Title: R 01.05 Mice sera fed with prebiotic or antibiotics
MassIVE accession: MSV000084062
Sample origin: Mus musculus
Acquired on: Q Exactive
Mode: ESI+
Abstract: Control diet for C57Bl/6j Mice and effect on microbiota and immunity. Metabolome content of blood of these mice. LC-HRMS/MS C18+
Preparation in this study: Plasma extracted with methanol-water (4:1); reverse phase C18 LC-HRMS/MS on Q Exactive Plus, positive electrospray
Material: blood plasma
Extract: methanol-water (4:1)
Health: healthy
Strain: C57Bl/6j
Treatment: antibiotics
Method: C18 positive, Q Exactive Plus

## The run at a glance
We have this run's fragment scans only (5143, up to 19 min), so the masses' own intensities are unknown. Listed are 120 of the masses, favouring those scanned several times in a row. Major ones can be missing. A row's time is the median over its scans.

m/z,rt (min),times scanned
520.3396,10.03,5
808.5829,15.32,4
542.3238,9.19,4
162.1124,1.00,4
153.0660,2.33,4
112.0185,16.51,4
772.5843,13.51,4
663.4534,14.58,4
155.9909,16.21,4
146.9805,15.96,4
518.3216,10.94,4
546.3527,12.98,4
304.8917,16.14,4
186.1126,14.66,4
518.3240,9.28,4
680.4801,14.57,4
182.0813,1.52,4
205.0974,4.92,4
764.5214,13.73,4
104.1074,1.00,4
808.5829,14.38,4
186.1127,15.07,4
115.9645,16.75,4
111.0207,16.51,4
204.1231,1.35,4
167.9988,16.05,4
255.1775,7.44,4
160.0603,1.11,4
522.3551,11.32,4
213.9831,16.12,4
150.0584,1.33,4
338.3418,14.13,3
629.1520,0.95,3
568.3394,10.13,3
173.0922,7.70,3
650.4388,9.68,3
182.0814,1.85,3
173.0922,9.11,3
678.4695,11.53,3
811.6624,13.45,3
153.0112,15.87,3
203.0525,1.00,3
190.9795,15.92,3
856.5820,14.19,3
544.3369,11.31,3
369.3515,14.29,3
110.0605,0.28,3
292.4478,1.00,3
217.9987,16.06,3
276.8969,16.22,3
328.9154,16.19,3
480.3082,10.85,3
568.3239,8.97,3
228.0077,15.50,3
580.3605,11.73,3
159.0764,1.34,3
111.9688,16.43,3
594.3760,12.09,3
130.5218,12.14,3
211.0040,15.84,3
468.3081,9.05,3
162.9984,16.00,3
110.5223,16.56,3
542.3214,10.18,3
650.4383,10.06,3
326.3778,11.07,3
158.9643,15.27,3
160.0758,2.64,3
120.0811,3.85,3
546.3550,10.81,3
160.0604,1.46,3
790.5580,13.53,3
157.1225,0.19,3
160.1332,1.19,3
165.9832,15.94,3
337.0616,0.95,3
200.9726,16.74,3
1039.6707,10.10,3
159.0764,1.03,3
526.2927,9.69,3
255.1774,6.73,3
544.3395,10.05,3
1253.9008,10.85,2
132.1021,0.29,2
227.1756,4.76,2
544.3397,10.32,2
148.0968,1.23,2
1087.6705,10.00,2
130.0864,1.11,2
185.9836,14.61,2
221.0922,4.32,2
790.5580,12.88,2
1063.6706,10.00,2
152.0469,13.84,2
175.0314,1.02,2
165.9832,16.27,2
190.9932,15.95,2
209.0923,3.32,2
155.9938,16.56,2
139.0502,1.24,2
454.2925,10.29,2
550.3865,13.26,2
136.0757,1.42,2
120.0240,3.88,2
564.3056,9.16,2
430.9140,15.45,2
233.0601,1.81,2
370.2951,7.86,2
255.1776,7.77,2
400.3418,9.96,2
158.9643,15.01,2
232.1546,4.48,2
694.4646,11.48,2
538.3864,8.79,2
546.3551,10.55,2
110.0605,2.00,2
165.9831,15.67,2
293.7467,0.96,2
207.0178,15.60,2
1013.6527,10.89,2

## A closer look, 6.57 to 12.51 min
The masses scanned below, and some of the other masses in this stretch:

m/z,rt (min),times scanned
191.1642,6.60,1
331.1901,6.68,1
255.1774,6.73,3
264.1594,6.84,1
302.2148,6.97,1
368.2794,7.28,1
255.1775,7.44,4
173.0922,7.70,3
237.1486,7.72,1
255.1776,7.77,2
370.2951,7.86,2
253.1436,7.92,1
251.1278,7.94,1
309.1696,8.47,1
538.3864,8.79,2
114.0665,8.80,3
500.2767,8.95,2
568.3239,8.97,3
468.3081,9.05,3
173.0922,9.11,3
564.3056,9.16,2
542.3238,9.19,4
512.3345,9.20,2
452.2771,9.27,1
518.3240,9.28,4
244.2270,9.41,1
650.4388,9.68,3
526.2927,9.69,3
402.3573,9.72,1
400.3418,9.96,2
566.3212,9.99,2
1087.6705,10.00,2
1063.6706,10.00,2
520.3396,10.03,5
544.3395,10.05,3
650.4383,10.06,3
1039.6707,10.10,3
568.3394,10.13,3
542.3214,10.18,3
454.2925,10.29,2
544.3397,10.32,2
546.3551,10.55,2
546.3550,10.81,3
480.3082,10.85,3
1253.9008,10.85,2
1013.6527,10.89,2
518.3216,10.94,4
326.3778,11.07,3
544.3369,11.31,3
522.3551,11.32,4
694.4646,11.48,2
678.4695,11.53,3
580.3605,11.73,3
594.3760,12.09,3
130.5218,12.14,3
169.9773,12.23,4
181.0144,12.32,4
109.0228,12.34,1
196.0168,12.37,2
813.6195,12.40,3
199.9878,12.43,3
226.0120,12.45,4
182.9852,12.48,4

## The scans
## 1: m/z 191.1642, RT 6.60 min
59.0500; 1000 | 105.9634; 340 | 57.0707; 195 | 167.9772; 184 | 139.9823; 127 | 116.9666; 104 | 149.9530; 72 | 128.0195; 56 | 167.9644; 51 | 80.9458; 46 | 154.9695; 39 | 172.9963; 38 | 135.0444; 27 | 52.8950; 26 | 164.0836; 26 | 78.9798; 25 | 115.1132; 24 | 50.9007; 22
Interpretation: Ion C10H23O3+, likely [M+H]+ of C10H22O3; structure open. Estimated probability 0.97. Likely class: Organooxygen compounds.
Peaks: 57.0707 C4H9+; 59.0500 C3H7O+
Candidates for C10H22O3 [M+H]+, with the chance of each: 1-(1-butoxypropan-2-yloxy)propan-2-ol, CCCCOCC(C)OCC(C)O (21%); 3-(3-butoxypropoxy)propan-1-ol, CCCCOCCCOCCCO (in silico) (5%); 2-(2-butoxypropoxy)propan-1-ol, CCCCOC(C)COC(C)CO (4%); none of these (70%)

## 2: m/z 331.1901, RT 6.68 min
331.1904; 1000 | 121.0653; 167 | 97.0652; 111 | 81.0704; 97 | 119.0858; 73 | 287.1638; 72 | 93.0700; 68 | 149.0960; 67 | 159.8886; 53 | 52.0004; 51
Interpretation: Composition C20H27O4+; not identified further. Estimated probability 0.99. Likely class: Steroids and steroid derivatives.
Peaks: 81.0704 C6H9+; 93.0700 C7H9+; 97.0652 C6H9O+; 119.0858 C9H11+; 121.0653 C8H9O+; 149.0960 C10H13O+; 331.1904 C20H27O4+ (precursor)
Candidates, with the chance of each: CC12CCC(=O)C=C1CCC1C2C(=O)CC2(C)C(C(=O)O)CCC12 as [M+H]+ (in silico) (14%); CC12CC(OC=O)C3C(CCC4=CC(=O)CCC43C)C1CCC2=O as [M+H]+ (8%); COC1=C2C(=O)CC3C4CCC(=O)C4(C)CCC3C2(C)CCC1=O as [M+H]+ (5%); CC12CCC(=O)C=C1CCC1C3CCC(O)(C(=O)CO)C3CC(O)C12 as [M+H-H2O]+ (5%); none of these (68%)

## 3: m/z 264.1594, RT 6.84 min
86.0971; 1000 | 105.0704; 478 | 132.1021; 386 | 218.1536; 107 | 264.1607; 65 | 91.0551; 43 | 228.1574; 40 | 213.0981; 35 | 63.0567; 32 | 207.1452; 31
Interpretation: Ion C15H22NO3+, likely [M+H]+ of C15H21NO3; structure open. Estimated probability 0.99. Likely class: Carboxylic acids and derivatives.
Peaks: 86.0971 C5H12N+; 91.0551 C7H7+; 105.0704 C8H9+; 132.1021 C6H14NO2+; 264.1607 C15H22NO3+ (precursor)

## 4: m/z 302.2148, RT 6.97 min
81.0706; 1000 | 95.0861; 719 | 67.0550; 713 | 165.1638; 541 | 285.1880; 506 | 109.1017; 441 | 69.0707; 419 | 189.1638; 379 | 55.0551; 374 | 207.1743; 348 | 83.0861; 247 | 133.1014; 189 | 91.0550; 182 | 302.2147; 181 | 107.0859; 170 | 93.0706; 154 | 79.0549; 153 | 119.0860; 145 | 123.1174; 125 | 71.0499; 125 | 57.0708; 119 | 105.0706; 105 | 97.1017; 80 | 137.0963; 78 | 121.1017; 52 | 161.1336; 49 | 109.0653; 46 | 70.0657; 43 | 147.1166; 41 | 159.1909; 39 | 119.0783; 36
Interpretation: Best ion formula, uncertain: C16H32NO2S+. Estimated probability 0.81.
Peaks: 55.0551 C4H7+; 57.0708 C4H9+; 67.0550 C5H7+; 69.0707 C5H9+; 70.0657 C4H8N+; 71.0499 C4H7O+; 79.0549 C6H7+; 81.0706 C6H9+; 83.0861 C6H11+; 91.0550 C7H7+; 93.0706 C7H9+; 95.0861 C7H11+; 97.1017 C7H13+; 105.0706 C8H9+; 107.0859 C8H11+; 109.0653 C7H9O+; 109.1017 C8H13+; 119.0860 C9H11+; 121.1017 C9H13+; 123.1174 C9H15+; 133.1014 C10H13+; 137.0963 C9H13O+; 147.1166 C11H15+; 161.1336 C12H17+; 165.1638 C12H21+; 189.1638 C14H21+; 207.1743 C14H23O+; 302.2147 C16H32NO2S+ (precursor)

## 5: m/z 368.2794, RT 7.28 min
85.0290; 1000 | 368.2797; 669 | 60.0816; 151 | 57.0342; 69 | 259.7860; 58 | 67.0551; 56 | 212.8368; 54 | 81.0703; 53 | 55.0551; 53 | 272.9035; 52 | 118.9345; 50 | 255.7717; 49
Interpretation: Composition C21H38NO4+; not identified further. Estimated probability 1.00. Likely class: Fatty Acyls.
Peaks: 55.0551 C4H7+; 57.0342 C3H5O+; 60.0816 C3H10N+; 67.0551 C5H7+; 81.0703 C6H9+; 85.0290 C4H5O2+; 368.2797 C21H38NO4+ (precursor)

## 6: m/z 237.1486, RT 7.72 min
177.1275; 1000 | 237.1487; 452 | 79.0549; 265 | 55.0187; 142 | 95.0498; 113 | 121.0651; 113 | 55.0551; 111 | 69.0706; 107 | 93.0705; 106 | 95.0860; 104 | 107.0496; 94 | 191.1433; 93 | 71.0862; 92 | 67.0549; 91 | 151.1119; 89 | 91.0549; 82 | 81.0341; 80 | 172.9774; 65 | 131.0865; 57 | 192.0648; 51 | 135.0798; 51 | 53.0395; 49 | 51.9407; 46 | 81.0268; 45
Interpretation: Composition C14H21O3+; not identified further. Estimated probability 1.00.
Peaks: 53.0395 C4H5+; 55.0187 C3H3O+; 55.0551 C4H7+; 67.0549 C5H7+; 69.0706 C5H9+; 71.0862 C5H11+; 79.0549 C6H7+; 81.0341 C5H5O+; 91.0549 C7H7+; 93.0705 C7H9+; 95.0498 C6H7O+; 95.0860 C7H11+; 107.0496 C7H7O+; 121.0651 C8H9O+; 131.0865 C10H11+; 151.1119 C10H15O+; 177.1275 C12H17O+; 191.1433 C13H19O+; 237.1487 C14H21O3+ (precursor)

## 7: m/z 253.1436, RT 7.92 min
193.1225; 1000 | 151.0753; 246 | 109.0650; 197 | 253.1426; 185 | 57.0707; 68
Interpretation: Ion C14H21O4+, likely [M+H]+ of C14H20O4; structure open. Estimated probability 0.97.
Peaks: 57.0707 C4H9+; 109.0650 C7H9O+; 151.0753 C9H11O2+; 193.1225 C12H17O2+; 253.1426 C14H21O4+ (precursor)

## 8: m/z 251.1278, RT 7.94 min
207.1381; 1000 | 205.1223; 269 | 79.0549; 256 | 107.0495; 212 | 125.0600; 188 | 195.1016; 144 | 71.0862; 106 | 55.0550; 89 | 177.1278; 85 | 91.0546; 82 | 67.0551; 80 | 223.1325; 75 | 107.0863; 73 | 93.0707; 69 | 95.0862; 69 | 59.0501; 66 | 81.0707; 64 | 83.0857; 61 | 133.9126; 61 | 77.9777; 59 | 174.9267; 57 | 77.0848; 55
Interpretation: Composition C14H19O4+; not identified further. Estimated probability 0.99.
Peaks: 55.0550 C4H7+; 59.0501 C3H7O+; 67.0551 C5H7+; 71.0862 C5H11+; 79.0549 C6H7+; 81.0707 C6H9+; 83.0857 C6H11+; 91.0546 C7H7+; 93.0707 C7H9+; 95.0862 C7H11+; 107.0495 C7H7O+; 107.0863 C8H11+; 125.0600 C7H9O2+; 177.1278 C12H17O+; 195.1016 C11H15O3+; 205.1223 C13H17O2+; 207.1381 C13H19O2+

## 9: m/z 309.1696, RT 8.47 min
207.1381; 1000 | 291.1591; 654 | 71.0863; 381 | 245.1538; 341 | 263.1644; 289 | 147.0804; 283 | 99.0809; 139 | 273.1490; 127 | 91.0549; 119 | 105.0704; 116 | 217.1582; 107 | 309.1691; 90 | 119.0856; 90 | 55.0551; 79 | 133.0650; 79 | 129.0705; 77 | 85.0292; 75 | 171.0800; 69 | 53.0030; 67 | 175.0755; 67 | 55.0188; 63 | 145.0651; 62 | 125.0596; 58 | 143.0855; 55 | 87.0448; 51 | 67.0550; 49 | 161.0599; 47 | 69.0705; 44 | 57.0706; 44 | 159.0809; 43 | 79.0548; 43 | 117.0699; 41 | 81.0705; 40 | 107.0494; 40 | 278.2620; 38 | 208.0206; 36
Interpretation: Composition C17H25O5+; not identified further. Estimated probability 1.00.
Peaks: 53.0030 C3HO+; 55.0188 C3H3O+; 55.0551 C4H7+; 57.0706 C4H9+; 67.0550 C5H7+; 69.0705 C5H9+; 71.0863 C5H11+; 79.0548 C6H7+; 81.0705 C6H9+; 85.0292 C4H5O2+; 87.0448 C4H7O2+; 91.0549 C7H7+; 99.0809 C6H11O+; 105.0704 C8H9+; 107.0494 C7H7O+; 117.0699 C9H9+; 119.0856 C9H11+; 125.0596 C7H9O2+; 129.0705 C10H9+; 133.0650 C9H9O+; 143.0855 C11H11+; 145.0651 C10H9O+; 147.0804 C10H11O+; 159.0809 C11H11O+; 161.0599 C10H9O2+; 175.0755 C11H11O2+; 207.1381 C13H19O2+; 245.1538 C16H21O2+; 263.1644 C16H23O3+; 273.1490 C17H21O3+; 291.1591 C17H23O4+; 309.1691 C17H25O5+ (precursor)

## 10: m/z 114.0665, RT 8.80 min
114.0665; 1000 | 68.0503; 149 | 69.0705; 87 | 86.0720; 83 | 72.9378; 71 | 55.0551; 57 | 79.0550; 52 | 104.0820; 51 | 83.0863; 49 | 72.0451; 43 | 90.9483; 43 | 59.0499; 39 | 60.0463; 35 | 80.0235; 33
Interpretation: Composition C4H8N3O+; not identified further. This scan alone may not settle the call.

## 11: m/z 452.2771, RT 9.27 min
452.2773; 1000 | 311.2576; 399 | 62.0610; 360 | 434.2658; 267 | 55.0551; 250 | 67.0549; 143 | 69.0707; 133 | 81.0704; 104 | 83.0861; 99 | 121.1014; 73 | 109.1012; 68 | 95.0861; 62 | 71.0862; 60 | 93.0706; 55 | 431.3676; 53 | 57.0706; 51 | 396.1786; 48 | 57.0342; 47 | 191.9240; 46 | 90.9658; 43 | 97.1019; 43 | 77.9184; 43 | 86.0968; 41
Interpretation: LPE 16:1, C21H42NO7P, [M+H]+; lysophosphatidylethanolamine by its class-specific fragments. The chain is known only by its carbons and double bonds.
Peaks: 55.0551 C4H7+; 57.0342 C3H5O+; 57.0706 C4H9+; 62.0610 C2H8NO+; 67.0549 C5H7+; 69.0707 C5H9+; 71.0862 C5H11+; 81.0704 C6H9+; 83.0861 C6H11+; 93.0706 C7H9+; 95.0861 C7H11+; 97.1019 C7H13+; 109.1012 C8H13+; 121.1014 C9H13+; 452.2773 C21H43NO7P+ (precursor)

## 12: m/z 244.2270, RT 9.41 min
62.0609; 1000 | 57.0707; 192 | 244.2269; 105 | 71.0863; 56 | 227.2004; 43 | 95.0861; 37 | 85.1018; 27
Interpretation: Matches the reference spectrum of N-lauroylethanolamine. Formula C14H29NO2, ion [M+H]+, structure CCCCCCCCCCCC(=O)NCCO. Branching and double-bond position are not determined by this spectrum. (Organonitrogen compounds).
Peaks: 57.0707 C4H9+; 62.0609 C2H8NO+; 71.0863 C5H11+; 95.0861 C7H11+; 244.2269 C14H30NO2+ (precursor)

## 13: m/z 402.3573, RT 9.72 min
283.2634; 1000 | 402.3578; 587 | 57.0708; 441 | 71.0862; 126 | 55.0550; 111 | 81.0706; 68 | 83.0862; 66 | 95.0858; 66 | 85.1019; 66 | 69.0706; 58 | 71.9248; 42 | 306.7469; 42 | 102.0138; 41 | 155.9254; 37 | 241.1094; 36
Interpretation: Composition C23H48NO4+; not identified further. Estimated probability 0.99.
Peaks: 55.0550 C4H7+; 57.0708 C4H9+; 69.0706 C5H9+; 71.0862 C5H11+; 81.0706 C6H9+; 83.0862 C6H11+; 85.1019 C6H13+; 95.0858 C7H11+; 283.2634 C18H35O2+; 402.3578 C23H48NO4+ (precursor)

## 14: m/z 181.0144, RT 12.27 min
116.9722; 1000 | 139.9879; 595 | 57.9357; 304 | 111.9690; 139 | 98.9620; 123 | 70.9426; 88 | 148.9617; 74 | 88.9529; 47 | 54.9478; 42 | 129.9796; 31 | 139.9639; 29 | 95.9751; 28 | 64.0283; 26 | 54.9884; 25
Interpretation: Reads as inorganic or metal-containing ion. Estimated probability 0.80.

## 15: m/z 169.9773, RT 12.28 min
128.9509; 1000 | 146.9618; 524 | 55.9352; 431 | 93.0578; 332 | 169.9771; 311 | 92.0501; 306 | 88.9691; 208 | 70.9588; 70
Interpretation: Reads as inorganic or metal-containing ion. Estimated probability 0.80.

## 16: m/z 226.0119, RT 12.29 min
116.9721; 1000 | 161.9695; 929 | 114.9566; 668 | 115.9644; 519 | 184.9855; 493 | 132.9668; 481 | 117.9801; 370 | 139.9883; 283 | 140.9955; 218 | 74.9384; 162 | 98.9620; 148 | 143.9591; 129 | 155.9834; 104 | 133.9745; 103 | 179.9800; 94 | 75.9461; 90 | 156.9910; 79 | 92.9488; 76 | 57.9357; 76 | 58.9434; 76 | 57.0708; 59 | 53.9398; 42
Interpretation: Reads as inorganic or metal-containing ion. Estimated probability 0.80.

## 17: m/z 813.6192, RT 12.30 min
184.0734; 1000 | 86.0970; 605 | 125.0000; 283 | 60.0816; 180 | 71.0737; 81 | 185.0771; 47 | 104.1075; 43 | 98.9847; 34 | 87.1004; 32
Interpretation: Small ions: 86.0970 C5H12N+, 60.0816 C3H10N+.

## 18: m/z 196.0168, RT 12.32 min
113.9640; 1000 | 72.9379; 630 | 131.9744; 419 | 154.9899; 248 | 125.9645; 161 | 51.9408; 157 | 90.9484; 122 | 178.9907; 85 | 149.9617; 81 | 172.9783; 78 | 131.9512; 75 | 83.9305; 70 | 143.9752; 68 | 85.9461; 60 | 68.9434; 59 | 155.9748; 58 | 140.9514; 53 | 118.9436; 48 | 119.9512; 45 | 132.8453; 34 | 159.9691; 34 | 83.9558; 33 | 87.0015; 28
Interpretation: Reads as inorganic or metal-containing ion. Estimated probability 0.80.

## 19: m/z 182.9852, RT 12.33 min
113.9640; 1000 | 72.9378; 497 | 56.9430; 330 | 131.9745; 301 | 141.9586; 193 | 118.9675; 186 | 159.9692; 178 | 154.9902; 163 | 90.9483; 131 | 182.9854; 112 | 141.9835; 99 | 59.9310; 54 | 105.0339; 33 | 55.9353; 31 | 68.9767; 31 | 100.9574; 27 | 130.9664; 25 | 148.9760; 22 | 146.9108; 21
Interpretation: Reads as inorganic or metal-containing ion. Estimated probability 0.80.

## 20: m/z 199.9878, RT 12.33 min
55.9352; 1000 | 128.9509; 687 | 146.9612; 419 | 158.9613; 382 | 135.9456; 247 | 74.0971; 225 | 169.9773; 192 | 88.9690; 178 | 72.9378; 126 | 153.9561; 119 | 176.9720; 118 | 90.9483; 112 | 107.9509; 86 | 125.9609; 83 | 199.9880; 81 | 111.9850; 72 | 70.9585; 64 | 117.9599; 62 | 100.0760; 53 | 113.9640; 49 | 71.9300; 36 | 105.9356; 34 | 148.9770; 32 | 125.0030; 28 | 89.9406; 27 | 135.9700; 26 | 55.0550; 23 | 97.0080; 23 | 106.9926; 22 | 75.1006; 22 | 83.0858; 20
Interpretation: Reads as inorganic or metal-containing ion. Estimated probability 0.80.

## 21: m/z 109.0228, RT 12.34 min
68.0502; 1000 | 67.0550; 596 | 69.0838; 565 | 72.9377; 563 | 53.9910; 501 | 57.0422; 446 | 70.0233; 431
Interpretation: Reads as inorganic or metal-containing ion. This scan alone may not settle the call. Estimated probability 0.78.

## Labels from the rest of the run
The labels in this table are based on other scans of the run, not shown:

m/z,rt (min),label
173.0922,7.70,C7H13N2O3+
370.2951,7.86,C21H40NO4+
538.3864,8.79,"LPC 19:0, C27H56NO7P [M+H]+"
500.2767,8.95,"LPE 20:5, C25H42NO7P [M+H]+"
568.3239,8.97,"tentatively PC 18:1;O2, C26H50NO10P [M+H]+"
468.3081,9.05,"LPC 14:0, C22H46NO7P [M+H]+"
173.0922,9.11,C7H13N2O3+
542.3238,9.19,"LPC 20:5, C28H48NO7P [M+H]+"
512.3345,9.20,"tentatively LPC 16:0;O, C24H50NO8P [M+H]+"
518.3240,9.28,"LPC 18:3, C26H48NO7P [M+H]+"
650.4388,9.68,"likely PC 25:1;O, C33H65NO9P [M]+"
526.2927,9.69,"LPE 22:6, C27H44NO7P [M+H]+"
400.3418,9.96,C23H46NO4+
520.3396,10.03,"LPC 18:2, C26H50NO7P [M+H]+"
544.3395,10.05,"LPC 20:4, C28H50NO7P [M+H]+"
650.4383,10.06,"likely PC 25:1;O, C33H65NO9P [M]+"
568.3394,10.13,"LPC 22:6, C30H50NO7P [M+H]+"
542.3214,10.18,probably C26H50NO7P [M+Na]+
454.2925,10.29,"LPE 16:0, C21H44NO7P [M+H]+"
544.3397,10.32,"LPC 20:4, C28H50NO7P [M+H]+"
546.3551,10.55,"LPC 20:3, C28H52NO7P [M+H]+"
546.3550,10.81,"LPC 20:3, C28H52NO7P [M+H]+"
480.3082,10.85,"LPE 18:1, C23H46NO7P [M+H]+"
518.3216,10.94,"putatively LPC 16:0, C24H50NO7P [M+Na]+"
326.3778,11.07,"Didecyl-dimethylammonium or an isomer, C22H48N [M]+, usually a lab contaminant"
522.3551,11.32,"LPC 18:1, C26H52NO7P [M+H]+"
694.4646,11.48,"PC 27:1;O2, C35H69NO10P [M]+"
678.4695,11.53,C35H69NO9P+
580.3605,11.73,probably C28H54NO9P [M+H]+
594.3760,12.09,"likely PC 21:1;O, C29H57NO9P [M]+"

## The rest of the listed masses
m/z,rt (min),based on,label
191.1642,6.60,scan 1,probably C10H22O3 [M+H]+
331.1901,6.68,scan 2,C20H27O4+
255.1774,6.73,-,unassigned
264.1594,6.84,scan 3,probably C15H21NO3 [M+H]+
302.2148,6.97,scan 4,tentatively C16H32NO2S+
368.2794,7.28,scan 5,C21H38NO4+
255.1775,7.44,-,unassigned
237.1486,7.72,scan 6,C14H21O3+
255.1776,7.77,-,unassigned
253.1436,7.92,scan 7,probably C14H20O4 [M+H]+
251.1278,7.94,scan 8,C14H19O4+
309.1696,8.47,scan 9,C17H25O5+
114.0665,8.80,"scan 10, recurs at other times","probably C4H8N3O+ (perhaps background, or a peak's tail)"
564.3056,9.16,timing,probably [M+Na]+ of the molecule that gives 542.3238 (LPC 20:5)
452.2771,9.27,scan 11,"LPE 16:1, C21H42NO7P [M+H]+"
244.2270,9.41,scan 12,"putatively N-lauroylethanolamine or an isomer, C14H29NO2 [M+H]+"
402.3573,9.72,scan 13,C23H48NO4+
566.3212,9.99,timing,probably [M+Na]+ of the molecule that gives 544.3395 (LPC 20:4)
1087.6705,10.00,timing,probably [2M+H]+ of the molecule that gives 544.3395 (LPC 20:4)
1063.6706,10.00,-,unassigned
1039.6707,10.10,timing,probably [2M+H]+ of the molecule that gives 520.3396 (LPC 18:2)
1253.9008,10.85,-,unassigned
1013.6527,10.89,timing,probably [2M+Na]+ of the molecule that gives 518.3216 (putatively LPC 16:0)
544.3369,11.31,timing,probably [M+Na]+ of the molecule that gives 522.3551 (LPC 18:1)
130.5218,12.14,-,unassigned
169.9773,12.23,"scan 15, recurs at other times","probably an inorganic or metal-containing ion (perhaps background, or a peak's tail)"
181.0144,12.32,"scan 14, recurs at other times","probably an inorganic or metal-containing ion (perhaps background, or a peak's tail)"
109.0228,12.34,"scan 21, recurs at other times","probably an inorganic or metal-containing ion (perhaps background, or a peak's tail)"
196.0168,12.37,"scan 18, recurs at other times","probably an inorganic or metal-containing ion (perhaps background, or a peak's tail)"
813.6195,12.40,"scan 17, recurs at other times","unassigned (perhaps background, or a peak's tail)"
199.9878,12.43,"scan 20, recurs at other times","probably an inorganic or metal-containing ion (perhaps background, or a peak's tail)"
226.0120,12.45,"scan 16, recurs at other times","probably an inorganic or metal-containing ion (perhaps background, or a peak's tail)"
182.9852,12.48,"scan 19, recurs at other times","probably an inorganic or metal-containing ion (perhaps background, or a peak's tail)"

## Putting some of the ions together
- At 9.19 min, 2 masses probably come from one molecule, LPC 20:5 (C28H48NO7P): 542.3238 [M+H]+ and 564.3056 [M+Na]+.
- At 10.03 min, 2 masses probably come from one molecule, LPC 18:2 (C26H50NO7P): 520.3396 [M+H]+ and 1039.6707 [2M+H]+.
- At 10.05 min, 3 masses probably come from one molecule, LPC 20:4 (C28H50NO7P): 544.3395 [M+H]+, 566.3212 [M+Na]+ and 1087.6705 [2M+H]+.
- At 10.94 min, 2 masses probably come from one molecule, putatively LPC 16:0 (C24H50NO7P): 518.3216 [M+Na]+ and 1013.6527 [2M+Na]+.
- At 11.32 min, 2 masses probably come from one molecule, LPC 18:1 (C26H52NO7P): 522.3551 [M+H]+ and 544.3369 [M+Na]+.